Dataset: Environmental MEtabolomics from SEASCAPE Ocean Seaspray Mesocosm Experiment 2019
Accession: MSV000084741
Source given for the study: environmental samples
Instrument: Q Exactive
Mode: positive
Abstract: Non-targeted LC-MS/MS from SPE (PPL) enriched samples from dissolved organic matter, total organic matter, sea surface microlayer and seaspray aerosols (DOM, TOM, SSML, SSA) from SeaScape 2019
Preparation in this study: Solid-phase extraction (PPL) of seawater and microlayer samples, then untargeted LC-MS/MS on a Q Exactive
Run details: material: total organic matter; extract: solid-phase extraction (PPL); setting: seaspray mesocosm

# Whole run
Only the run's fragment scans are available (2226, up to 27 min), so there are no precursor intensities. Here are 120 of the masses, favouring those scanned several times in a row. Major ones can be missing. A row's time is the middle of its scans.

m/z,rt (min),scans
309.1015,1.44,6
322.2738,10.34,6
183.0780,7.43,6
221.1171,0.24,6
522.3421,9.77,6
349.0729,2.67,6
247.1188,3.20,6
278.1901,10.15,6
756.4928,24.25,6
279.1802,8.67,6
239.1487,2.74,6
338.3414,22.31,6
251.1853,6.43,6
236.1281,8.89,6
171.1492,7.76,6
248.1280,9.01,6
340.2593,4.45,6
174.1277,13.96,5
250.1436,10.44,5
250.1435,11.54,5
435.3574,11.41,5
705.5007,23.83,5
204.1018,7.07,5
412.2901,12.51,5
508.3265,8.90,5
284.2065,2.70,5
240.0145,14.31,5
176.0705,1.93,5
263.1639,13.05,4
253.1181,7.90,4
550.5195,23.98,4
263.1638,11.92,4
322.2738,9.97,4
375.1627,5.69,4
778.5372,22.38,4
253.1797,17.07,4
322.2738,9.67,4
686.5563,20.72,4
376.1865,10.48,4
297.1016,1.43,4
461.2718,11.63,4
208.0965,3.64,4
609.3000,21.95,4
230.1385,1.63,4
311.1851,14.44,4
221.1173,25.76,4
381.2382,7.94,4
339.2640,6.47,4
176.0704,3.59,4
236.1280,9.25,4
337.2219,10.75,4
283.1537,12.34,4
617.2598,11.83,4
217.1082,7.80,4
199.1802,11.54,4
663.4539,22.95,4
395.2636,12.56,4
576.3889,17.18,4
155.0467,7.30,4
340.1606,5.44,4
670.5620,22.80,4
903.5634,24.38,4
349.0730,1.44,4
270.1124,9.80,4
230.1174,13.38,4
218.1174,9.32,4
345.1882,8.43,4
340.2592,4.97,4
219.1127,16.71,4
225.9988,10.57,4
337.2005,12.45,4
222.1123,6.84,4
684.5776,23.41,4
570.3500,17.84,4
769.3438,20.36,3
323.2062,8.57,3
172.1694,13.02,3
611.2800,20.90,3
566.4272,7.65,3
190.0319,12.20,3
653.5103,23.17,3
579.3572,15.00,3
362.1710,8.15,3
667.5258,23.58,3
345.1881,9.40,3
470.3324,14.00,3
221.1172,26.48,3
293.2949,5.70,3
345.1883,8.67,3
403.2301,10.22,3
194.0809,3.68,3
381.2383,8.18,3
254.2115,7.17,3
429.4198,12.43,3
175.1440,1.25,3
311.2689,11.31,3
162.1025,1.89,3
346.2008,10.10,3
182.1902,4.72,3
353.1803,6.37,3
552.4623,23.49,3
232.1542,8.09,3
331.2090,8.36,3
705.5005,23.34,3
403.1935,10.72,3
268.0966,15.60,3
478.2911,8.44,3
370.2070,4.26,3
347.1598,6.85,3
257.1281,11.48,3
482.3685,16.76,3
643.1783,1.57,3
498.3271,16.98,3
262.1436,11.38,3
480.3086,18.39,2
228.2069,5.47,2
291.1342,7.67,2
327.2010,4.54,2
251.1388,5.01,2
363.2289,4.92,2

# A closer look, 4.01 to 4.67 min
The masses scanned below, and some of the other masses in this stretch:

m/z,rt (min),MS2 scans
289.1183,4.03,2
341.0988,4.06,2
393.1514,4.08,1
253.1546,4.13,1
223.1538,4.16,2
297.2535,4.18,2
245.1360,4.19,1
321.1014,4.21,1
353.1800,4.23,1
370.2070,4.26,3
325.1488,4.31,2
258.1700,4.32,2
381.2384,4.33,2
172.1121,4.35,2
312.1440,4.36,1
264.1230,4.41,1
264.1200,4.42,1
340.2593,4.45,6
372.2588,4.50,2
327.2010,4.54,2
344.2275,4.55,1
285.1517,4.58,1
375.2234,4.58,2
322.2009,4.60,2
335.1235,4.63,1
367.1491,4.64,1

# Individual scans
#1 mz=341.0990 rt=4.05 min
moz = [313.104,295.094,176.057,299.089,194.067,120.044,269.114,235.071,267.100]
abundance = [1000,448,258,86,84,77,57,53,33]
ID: Tentatively Nc1nc2ncc(CN(C=O)c3ccc(C(=O)O)cc3)nc2c(=O)[nH]1 (C15H12N6O4, [M+H]+).
Ranked candidates for C15H12N6O4 [M+H]+:
Nc1nc2ncc(CN(C=O)c3ccc(C(=O)O)cc3)nc2c(=O)[nH]1: 0.56
Nc1nc2ncc(CNc3ccc(C(=O)C(=O)O)cc3)nc2c(=O)[nH]1: 0.05
none of these: 0.39
Annotated peaks:
120.044 = C7H6NO+
176.057 = C7H6N5O+
194.067 = C7H8N5O2+
235.071 = C11H11N2O4+
269.114 = C13H13N6O+
295.094 = C14H11N6O2+
299.089 = C13H11N6O3+
313.104 = C14H13N6O3+

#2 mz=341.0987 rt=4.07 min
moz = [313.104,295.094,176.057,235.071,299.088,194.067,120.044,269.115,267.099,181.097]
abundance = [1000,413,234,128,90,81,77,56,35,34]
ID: Tentatively Nc1nc2ncc(CN(C=O)c3ccc(C(=O)O)cc3)nc2c(=O)[nH]1 (C15H12N6O4, [M+H]+).
Ranked candidates for C15H12N6O4 [M+H]+:
Nc1nc2ncc(CN(C=O)c3ccc(C(=O)O)cc3)nc2c(=O)[nH]1: 0.54
Nc1nc2ncc(CNc3ccc(C(=O)C(=O)O)cc3)nc2c(=O)[nH]1: 0.05
none of these: 0.41
Annotated peaks:
120.044 = C7H6NO+
176.057 = C7H6N5O+
194.067 = C7H8N5O2+
235.071 = C11H11N2O4+
269.115 = C13H13N6O+
295.094 = C14H11N6O2+
299.088 = C13H11N6O3+
313.104 = C14H13N6O3+

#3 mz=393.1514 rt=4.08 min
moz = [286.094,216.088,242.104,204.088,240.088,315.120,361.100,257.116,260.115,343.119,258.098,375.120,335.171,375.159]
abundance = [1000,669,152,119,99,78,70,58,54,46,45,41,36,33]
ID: Best ion formula, uncertain: C16H21N6O6+.
Ranked candidates for C16H20N6O6 [M+H]+:
COC(=O)NC(C(=O)OC)C(O)Cc1c(C)nc2n(C)c3nc[nH]c3c(=O)n12: 0.25
COC(Cc1c(C)nc2n(C)c3nc[nH]c3c(=O)n12)C(NC(=O)CO)C(=O)O (in silico): 0.03
none of these: 0.72
Annotated peaks:
204.088 = C9H10N5O+
216.088 = C10H10N5O+
240.088 = C12H10N5O+
242.104 = C12H12N5O+
258.098 = C12H12N5O2+
260.115 = C12H14N5O2+
286.094 = C13H12N5O3+
315.120 = C14H15N6O3+

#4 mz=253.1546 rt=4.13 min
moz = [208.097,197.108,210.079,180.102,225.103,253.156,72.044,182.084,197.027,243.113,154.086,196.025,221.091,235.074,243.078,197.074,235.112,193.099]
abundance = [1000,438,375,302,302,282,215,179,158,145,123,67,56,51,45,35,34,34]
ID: C13H21N2O3+; most likely C13H20N2O3 as [M+H]+. No structure assigned. This scan alone may not settle the call.
Annotated peaks:
72.044 = C3H6NO+
154.086 = C8H12NO2+
180.102 = C10H14NO2+
208.097 = C11H14NO3+
253.156 = C13H21N2O3+ precursor

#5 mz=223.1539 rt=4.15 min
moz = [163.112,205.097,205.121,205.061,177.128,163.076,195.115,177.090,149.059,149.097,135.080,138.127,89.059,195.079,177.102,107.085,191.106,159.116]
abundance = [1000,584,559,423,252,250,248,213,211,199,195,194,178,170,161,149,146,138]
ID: Best ion formula, uncertain: C10H23O5+. This spectrum alone may not be enough to confirm it.

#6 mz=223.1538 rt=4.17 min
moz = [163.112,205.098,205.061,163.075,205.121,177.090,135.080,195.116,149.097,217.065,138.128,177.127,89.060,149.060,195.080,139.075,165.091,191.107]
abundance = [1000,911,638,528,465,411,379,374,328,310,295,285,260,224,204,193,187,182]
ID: By mass alone: 138.128 C9H16N+, 89.060 C4H9O2+.

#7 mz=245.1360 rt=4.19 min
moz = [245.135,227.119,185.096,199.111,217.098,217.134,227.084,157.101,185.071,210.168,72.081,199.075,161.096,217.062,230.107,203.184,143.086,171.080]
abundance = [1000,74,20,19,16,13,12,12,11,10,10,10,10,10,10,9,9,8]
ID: By mass alone: 157.101 C12H13+, 72.081 C4H10N+.

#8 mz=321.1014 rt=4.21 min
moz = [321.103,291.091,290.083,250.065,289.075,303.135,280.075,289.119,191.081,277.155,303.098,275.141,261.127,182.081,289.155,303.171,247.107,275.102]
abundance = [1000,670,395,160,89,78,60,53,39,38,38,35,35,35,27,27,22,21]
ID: Mass differences fit CH2O to 291.091, CH4O to 289.075. Ranked ion formulas (unconfirmed): C14H17N4O3S+ 0.74. If right, neutral C14H16N4O3S, [M+H]+. Under C14H17N4O3S+: fragment formulas: 291.091 C13H15N4O2S+, 289.075 C13H13N4O2S+, 280.075 C12H14N3O3S+, 250.065 C11H12N3O2S+, 191.081 C10H11N2O2+, 182.081 C9H12NO3+.

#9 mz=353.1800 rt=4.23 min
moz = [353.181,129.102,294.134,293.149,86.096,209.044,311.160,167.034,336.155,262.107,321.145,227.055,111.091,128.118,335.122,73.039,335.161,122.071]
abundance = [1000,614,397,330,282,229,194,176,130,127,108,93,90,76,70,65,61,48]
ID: By mass alone: 129.102 C6H13N2O+, 128.118 C6H14N3+, 122.071 C6H8N3+, 111.091 C6H11N2+, 86.096 C5H12N+, 73.039 C2H5N2O+.

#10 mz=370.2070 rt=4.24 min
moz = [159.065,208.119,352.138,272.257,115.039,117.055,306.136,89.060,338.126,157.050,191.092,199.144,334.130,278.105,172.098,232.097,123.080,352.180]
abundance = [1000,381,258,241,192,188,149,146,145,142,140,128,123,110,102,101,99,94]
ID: By mass alone: 159.065 C7H11O4+, 117.055 C5H9O3+, 115.039 C5H7O3+, 89.060 C4H9O2+.

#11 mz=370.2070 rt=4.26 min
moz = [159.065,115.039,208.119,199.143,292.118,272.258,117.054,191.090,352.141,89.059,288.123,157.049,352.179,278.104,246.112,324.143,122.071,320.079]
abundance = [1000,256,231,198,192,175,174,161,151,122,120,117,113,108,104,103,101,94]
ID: By mass alone: 159.065 C7H11O4+, 122.071 C6H8N3+, 117.054 C5H9O3+, 115.039 C5H7O3+, 89.059 C4H9O2+. Ranked ion formulas (unconfirmed): C15H32NO9+ 0.18.

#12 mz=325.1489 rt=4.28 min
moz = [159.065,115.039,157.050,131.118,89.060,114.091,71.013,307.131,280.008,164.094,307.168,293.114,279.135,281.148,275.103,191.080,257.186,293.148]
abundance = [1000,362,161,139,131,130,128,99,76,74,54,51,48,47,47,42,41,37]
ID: C13H25O9+; most likely C13H24O9 as [M+H]+. No structure assigned.
Annotated peaks:
71.013 = C3H3O2+
89.060 = C4H9O2+
115.039 = C5H7O3+
157.050 = C7H9O4+
159.065 = C7H11O4+

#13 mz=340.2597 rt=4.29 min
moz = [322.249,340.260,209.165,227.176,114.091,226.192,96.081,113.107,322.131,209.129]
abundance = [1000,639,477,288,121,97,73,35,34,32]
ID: [M+H]+ of C18H33N3O3, probably O=C1CCCCCNC(=O)CCCCCNC(=O)CCCCCN1.
Ranked candidates for C18H33N3O3 [M+H]+:
O=C1CCCCCNC(=O)CCCCCNC(=O)CCCCCN1: 0.73
none of these: 0.27
Annotated peaks:
96.081 = C6H10N+
114.091 = C6H12NO+
209.165 = C12H21N2O+
226.192 = C12H24N3O+
227.176 = C12H23N2O2+
322.249 = C18H32N3O2+
340.260 = C18H34N3O3+ precursor

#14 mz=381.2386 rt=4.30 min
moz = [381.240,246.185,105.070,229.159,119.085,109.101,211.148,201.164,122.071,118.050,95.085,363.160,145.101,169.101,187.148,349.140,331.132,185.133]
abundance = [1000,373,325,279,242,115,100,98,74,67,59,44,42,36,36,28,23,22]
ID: By mass alone: 169.101 C13H13+, 145.101 C11H13+, 122.071 C6H8N3+, 119.085 C9H11+, 118.050 C4H8NO3+, 109.101 C8H13+, 105.070 C8H9+, 95.085 C7H11+. Ranked ion formulas (unconfirmed): C20H33N2O5+ 0.40.

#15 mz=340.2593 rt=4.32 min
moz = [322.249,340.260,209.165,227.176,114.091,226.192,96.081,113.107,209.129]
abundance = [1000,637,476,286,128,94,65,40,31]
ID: [M+H]+ of C18H33N3O3, probably O=C1CCCCCNC(=O)CCCCCNC(=O)CCCCCN1.
Ranked candidates for C18H33N3O3 [M+H]+:
O=C1CCCCCNC(=O)CCCCCNC(=O)CCCCCN1: 0.73
none of these: 0.27
Annotated peaks:
96.081 = C6H10N+
114.091 = C6H12NO+
209.165 = C12H21N2O+
226.192 = C12H24N3O+
227.176 = C12H23N2O2+
322.249 = C18H32N3O2+
340.260 = C18H34N3O3+ precursor

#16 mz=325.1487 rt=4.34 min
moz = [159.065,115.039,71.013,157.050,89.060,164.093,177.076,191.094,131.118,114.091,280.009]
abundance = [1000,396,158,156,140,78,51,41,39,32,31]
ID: C13H25O9+; most likely C13H24O9 as [M+H]+. No structure assigned.
Annotated peaks:
71.013 = C3H3O2+
89.060 = C4H9O2+
115.039 = C5H7O3+
157.050 = C7H9O4+
159.065 = C7H11O4+
177.076 = C7H13O5+

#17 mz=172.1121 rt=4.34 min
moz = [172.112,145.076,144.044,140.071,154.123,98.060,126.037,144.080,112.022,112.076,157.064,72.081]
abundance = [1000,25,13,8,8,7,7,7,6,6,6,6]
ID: Mass differences fit C2H4 to 144.080. By mass alone: 144.080 C10H10N+.

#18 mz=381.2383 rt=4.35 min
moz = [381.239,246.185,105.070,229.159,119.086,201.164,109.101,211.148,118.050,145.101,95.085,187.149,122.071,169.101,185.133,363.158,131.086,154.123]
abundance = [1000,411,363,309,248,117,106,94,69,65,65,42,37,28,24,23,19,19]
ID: Ranked ion formulas (unconfirmed): C20H33N2O5+ 0.68. If right, neutral C20H32N2O5, [M+H]+. Under C20H33N2O5+: assigned product ions: 246.185 C16H24NO+, 229.159 C16H21O+, 201.164 C15H21+, 187.149 C14H19+, 185.133 C14H17+, 169.101 C13H13+, 154.123 C9H16NO+, 145.101 C11H13+, 131.086 C10H11+, 119.086 C9H11+, 118.050 C4H8NO3+, 109.101 C8H13+, 105.070 C8H9+, 95.085 C7H11+.

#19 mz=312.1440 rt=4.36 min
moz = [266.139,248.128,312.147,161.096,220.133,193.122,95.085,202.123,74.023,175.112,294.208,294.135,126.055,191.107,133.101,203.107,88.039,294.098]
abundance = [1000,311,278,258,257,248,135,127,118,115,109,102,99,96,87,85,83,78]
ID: 3-Pyrrolidineacetic acid, 2-carboxy-4-[(1Z,3E,5R)-5-carboxy-1-methyl-1,3-hexadien-1-yl]-, (2S,3S,4S)-, C15H21NO6, [M+H]+, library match (level 2). SMILES CC(=CC=CC(C)C(=O)O)C1CNC(C(=O)O)C1CC(=O)O.
Annotated peaks:
74.023 = C2H4NO2+
88.039 = C3H6NO2+
95.085 = C7H11+
126.055 = C6H8NO2+
133.101 = C10H13+
161.096 = C11H13O+
175.112 = C12H15O+
191.107 = C12H15O2+
193.122 = C12H17O2+
202.123 = C13H16NO+
203.107 = C13H15O2+
220.133 = C13H18NO2+
248.128 = C14H18NO3+
266.139 = C14H20NO4+
312.147 = C15H22NO6+ precursor

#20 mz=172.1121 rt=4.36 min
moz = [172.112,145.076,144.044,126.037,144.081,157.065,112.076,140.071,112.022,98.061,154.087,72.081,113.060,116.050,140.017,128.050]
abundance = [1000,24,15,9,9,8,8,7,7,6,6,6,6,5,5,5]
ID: Ion formula C12H14N+; adduct and structure open. This scan alone may not settle the call.

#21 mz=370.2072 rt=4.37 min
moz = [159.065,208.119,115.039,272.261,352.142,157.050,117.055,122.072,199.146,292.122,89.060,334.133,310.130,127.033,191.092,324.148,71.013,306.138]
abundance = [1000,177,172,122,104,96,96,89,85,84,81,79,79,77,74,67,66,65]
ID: By mass alone: 159.065 C7H11O4+, 115.039 C5H7O3+, 89.060 C4H9O2+, 71.013 C3H3O2+. Ranked ion formulas (unconfirmed): C15H32NO9+ 0.12.

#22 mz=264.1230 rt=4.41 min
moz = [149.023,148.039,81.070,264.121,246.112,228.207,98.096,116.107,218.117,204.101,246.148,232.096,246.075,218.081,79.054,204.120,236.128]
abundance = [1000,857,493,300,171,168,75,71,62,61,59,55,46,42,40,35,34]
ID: Tentatively 2-[(4-hydroxycyclohexyl)carbamoyl]benzoic acid, O=C(O)c1ccccc1C(=O)NC1CCC(O)CC1 (C14H17NO4, [M+H]+).
Ranked candidates:
2-[(4-hydroxycyclohexyl)carbamoyl]benzoic acid, O=C(O)c1ccccc1C(=O)NC1CCC(O)CC1 as [M+H]+: 0.63
Phthalofyne, C#CC(C)(CC)OC(=O)c1ccccc1C(=O)O as [M+NH4]+: 0.04
none of these: 0.33
Annotated peaks:
81.070 = C6H9+
98.096 = C6H12N+
116.107 = C6H14NO+
148.039 = C8H6NO2+
149.023 = C8H5O3+
204.101 = C12H14NO2+
218.081 = C12H12NO3+
218.117 = C13H16NO2+
232.096 = C13H14NO3+
246.112 = C14H16NO3+
264.121 = C14H18NO4+ precursor

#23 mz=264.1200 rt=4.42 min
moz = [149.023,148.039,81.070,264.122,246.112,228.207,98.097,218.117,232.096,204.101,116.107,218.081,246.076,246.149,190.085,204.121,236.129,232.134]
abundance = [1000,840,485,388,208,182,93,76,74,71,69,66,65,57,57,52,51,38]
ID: Best ion formula, uncertain: C14H18NO4+.
Annotated peaks:
81.070 = C6H9+
98.097 = C6H12N+
116.107 = C6H14NO+
148.039 = C8H6NO2+
149.023 = C8H5O3+
218.081 = C12H12NO3+
218.117 = C13H16NO2+
232.096 = C13H14NO3+
236.129 = C13H18NO3+
246.112 = C14H16NO3+
264.122 = C14H18NO4+ precursor

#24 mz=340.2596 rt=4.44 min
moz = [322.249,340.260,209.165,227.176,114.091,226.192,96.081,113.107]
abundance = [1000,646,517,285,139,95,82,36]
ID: [M+H]+ of C18H33N3O3, probably O=C1CCCCCNC(=O)CCCCCNC(=O)CCCCCN1. Likely class: Lactams.
Ranked candidates for C18H33N3O3 [M+H]+:
O=C1CCCCCNC(=O)CCCCCNC(=O)CCCCCN1: 0.74
none of these: 0.26
Annotated peaks:
96.081 = C6H10N+
114.091 = C6H12NO+
209.165 = C12H21N2O+
226.192 = C12H24N3O+
227.176 = C12H23N2O2+
322.249 = C18H32N3O2+
340.260 = C18H34N3O3+ precursor

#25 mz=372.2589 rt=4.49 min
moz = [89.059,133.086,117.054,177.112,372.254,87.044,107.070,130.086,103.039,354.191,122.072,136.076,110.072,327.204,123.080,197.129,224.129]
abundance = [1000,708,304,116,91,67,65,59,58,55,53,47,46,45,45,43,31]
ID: C16H38NO8+; most likely C16H34O8 as [M+NH4]+. No structure assigned.
Annotated peaks:
87.044 = C4H7O2+
89.059 = C4H9O2+
103.039 = C4H7O3+
107.070 = C4H11O3+
117.054 = C5H9O3+
123.080 = C8H11O+
133.086 = C6H13O3+
177.112 = C8H17O4+

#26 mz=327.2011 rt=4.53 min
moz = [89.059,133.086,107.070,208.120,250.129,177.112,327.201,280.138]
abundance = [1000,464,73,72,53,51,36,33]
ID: [M+H]+ of C14H30O8: heptaethylene glycol, OCCOCCOCCOCCOCCOCCOCCO. Likely class: Organooxygen compounds.
Ranked candidates for C14H30O8 [M+H]+:
heptaethylene glycol, OCCOCCOCCOCCOCCOCCOCCO: 0.90
none of these: 0.10
Annotated peaks:
89.059 = C4H9O2+
107.070 = C4H11O3+
133.086 = C6H13O3+
177.112 = C8H17O4+
327.201 = C14H31O8+ precursor

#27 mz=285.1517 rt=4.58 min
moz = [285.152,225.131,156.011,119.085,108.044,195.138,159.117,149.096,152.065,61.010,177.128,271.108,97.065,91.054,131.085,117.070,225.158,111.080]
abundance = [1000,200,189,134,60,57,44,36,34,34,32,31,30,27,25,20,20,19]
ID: Best ion formula, uncertain: C15H25O3S+. This scan alone may not settle the call.
Annotated peaks:
61.010 = C2H5S+
91.054 = C7H7+
97.065 = C6H9O+
111.080 = C7H11O+
117.070 = C9H9+
119.085 = C9H11+
131.085 = C10H11+
149.096 = C10H13O+
152.065 = C9H12S+•
159.117 = C12H15+
177.128 = C12H17O+
195.138 = C12H19O2+
225.131 = C13H21OS+
285.152 = C15H25O3S+ precursor

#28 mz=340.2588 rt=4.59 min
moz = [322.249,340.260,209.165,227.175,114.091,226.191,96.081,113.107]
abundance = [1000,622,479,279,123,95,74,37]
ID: [M+H]+ of C18H33N3O3, probably O=C1CCCCCNC(=O)CCCCCNC(=O)CCCCCN1. Likely class: Lactams.
Ranked candidates for C18H33N3O3 [M+H]+:
O=C1CCCCCNC(=O)CCCCCNC(=O)CCCCCN1: 0.74
none of these: 0.26
Annotated peaks:
96.081 = C6H10N+
114.091 = C6H12NO+
209.165 = C12H21N2O+
226.191 = C12H24N3O+
227.175 = C12H23N2O2+
322.249 = C18H32N3O2+
340.260 = C18H34N3O3+ precursor

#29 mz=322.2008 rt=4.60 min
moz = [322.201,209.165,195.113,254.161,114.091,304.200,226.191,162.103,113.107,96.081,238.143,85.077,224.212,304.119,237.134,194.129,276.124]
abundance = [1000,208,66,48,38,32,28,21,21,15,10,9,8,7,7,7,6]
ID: By mass alone: 162.103 C9H12N3+, 114.091 C6H12NO+, 113.107 C6H13N2+, 96.081 C6H10N+.

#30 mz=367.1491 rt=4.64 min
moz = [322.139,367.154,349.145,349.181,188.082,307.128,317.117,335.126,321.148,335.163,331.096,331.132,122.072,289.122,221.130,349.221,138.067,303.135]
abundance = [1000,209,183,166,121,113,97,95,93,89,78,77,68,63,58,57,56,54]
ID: Best ion formula, uncertain: C17H23N2O7+. This spectrum alone may not be enough to confirm it.

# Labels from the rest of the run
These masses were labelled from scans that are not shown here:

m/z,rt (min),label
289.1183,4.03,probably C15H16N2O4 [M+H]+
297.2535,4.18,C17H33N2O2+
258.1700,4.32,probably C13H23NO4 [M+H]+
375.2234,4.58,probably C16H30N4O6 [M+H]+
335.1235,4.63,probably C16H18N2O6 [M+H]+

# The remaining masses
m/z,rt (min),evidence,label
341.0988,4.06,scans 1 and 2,"tentatively Nc1nc2ncc(CN(C=O)c3ccc(C(=O)O)cc3)nc2c(=O)[nH]1, C15H12N6O4 [M+H]+"
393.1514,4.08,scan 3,tentatively C16H21N6O6+
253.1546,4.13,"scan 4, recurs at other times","probably C13H20N2O3 [M+H]+ (perhaps background, or a peak's tail)"
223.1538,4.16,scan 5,tentatively C10H23O5+
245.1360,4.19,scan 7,unlabelled
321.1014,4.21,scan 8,unlabelled
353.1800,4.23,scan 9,unlabelled
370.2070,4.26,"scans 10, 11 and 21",unlabelled
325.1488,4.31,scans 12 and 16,probably C13H24O9 [M+H]+
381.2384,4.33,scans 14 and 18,unlabelled
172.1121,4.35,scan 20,probably C12H14N+
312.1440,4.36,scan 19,"putatively 3-Pyrrolidineacetic acid, 2-carboxy-4-[(1Z,3E,5R)-5-carboxy-1-methyl-1,3-hexadien-1-yl]-, (2S,3S,4S)-, C15H21NO6 [M+H]+"
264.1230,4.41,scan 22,"tentatively 2-[(4-hydroxycyclohexyl)carbamoyl]benzoic acid, C14H17NO4 [M+H]+"
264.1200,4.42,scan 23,tentatively C14H18NO4+
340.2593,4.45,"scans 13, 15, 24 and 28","likely O=C1CCCCCNC(=O)CCCCCNC(=O)CCCCCN1, C18H33N3O3 [M+H]+, usually a lab contaminant"
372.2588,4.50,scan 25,probably C16H34O8 [M+NH4]+
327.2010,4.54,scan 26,"heptaethylene glycol, C14H30O8 [M+H]+, usually a lab contaminant"
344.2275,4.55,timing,"probably [M+NH4]+ of the molecule that gives 327.2010 (heptaethylene glycol), usually a lab contaminant"
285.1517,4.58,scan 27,tentatively C15H25O3S+
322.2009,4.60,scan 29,unlabelled
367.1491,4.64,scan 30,tentatively C17H23N2O7+

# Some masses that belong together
- At 4.54 min, 2 masses probably come from one molecule, heptaethylene glycol (C14H30O8), usually a lab contaminant: 327.2010 [M+H]+ and 344.2275 [M+NH4]+.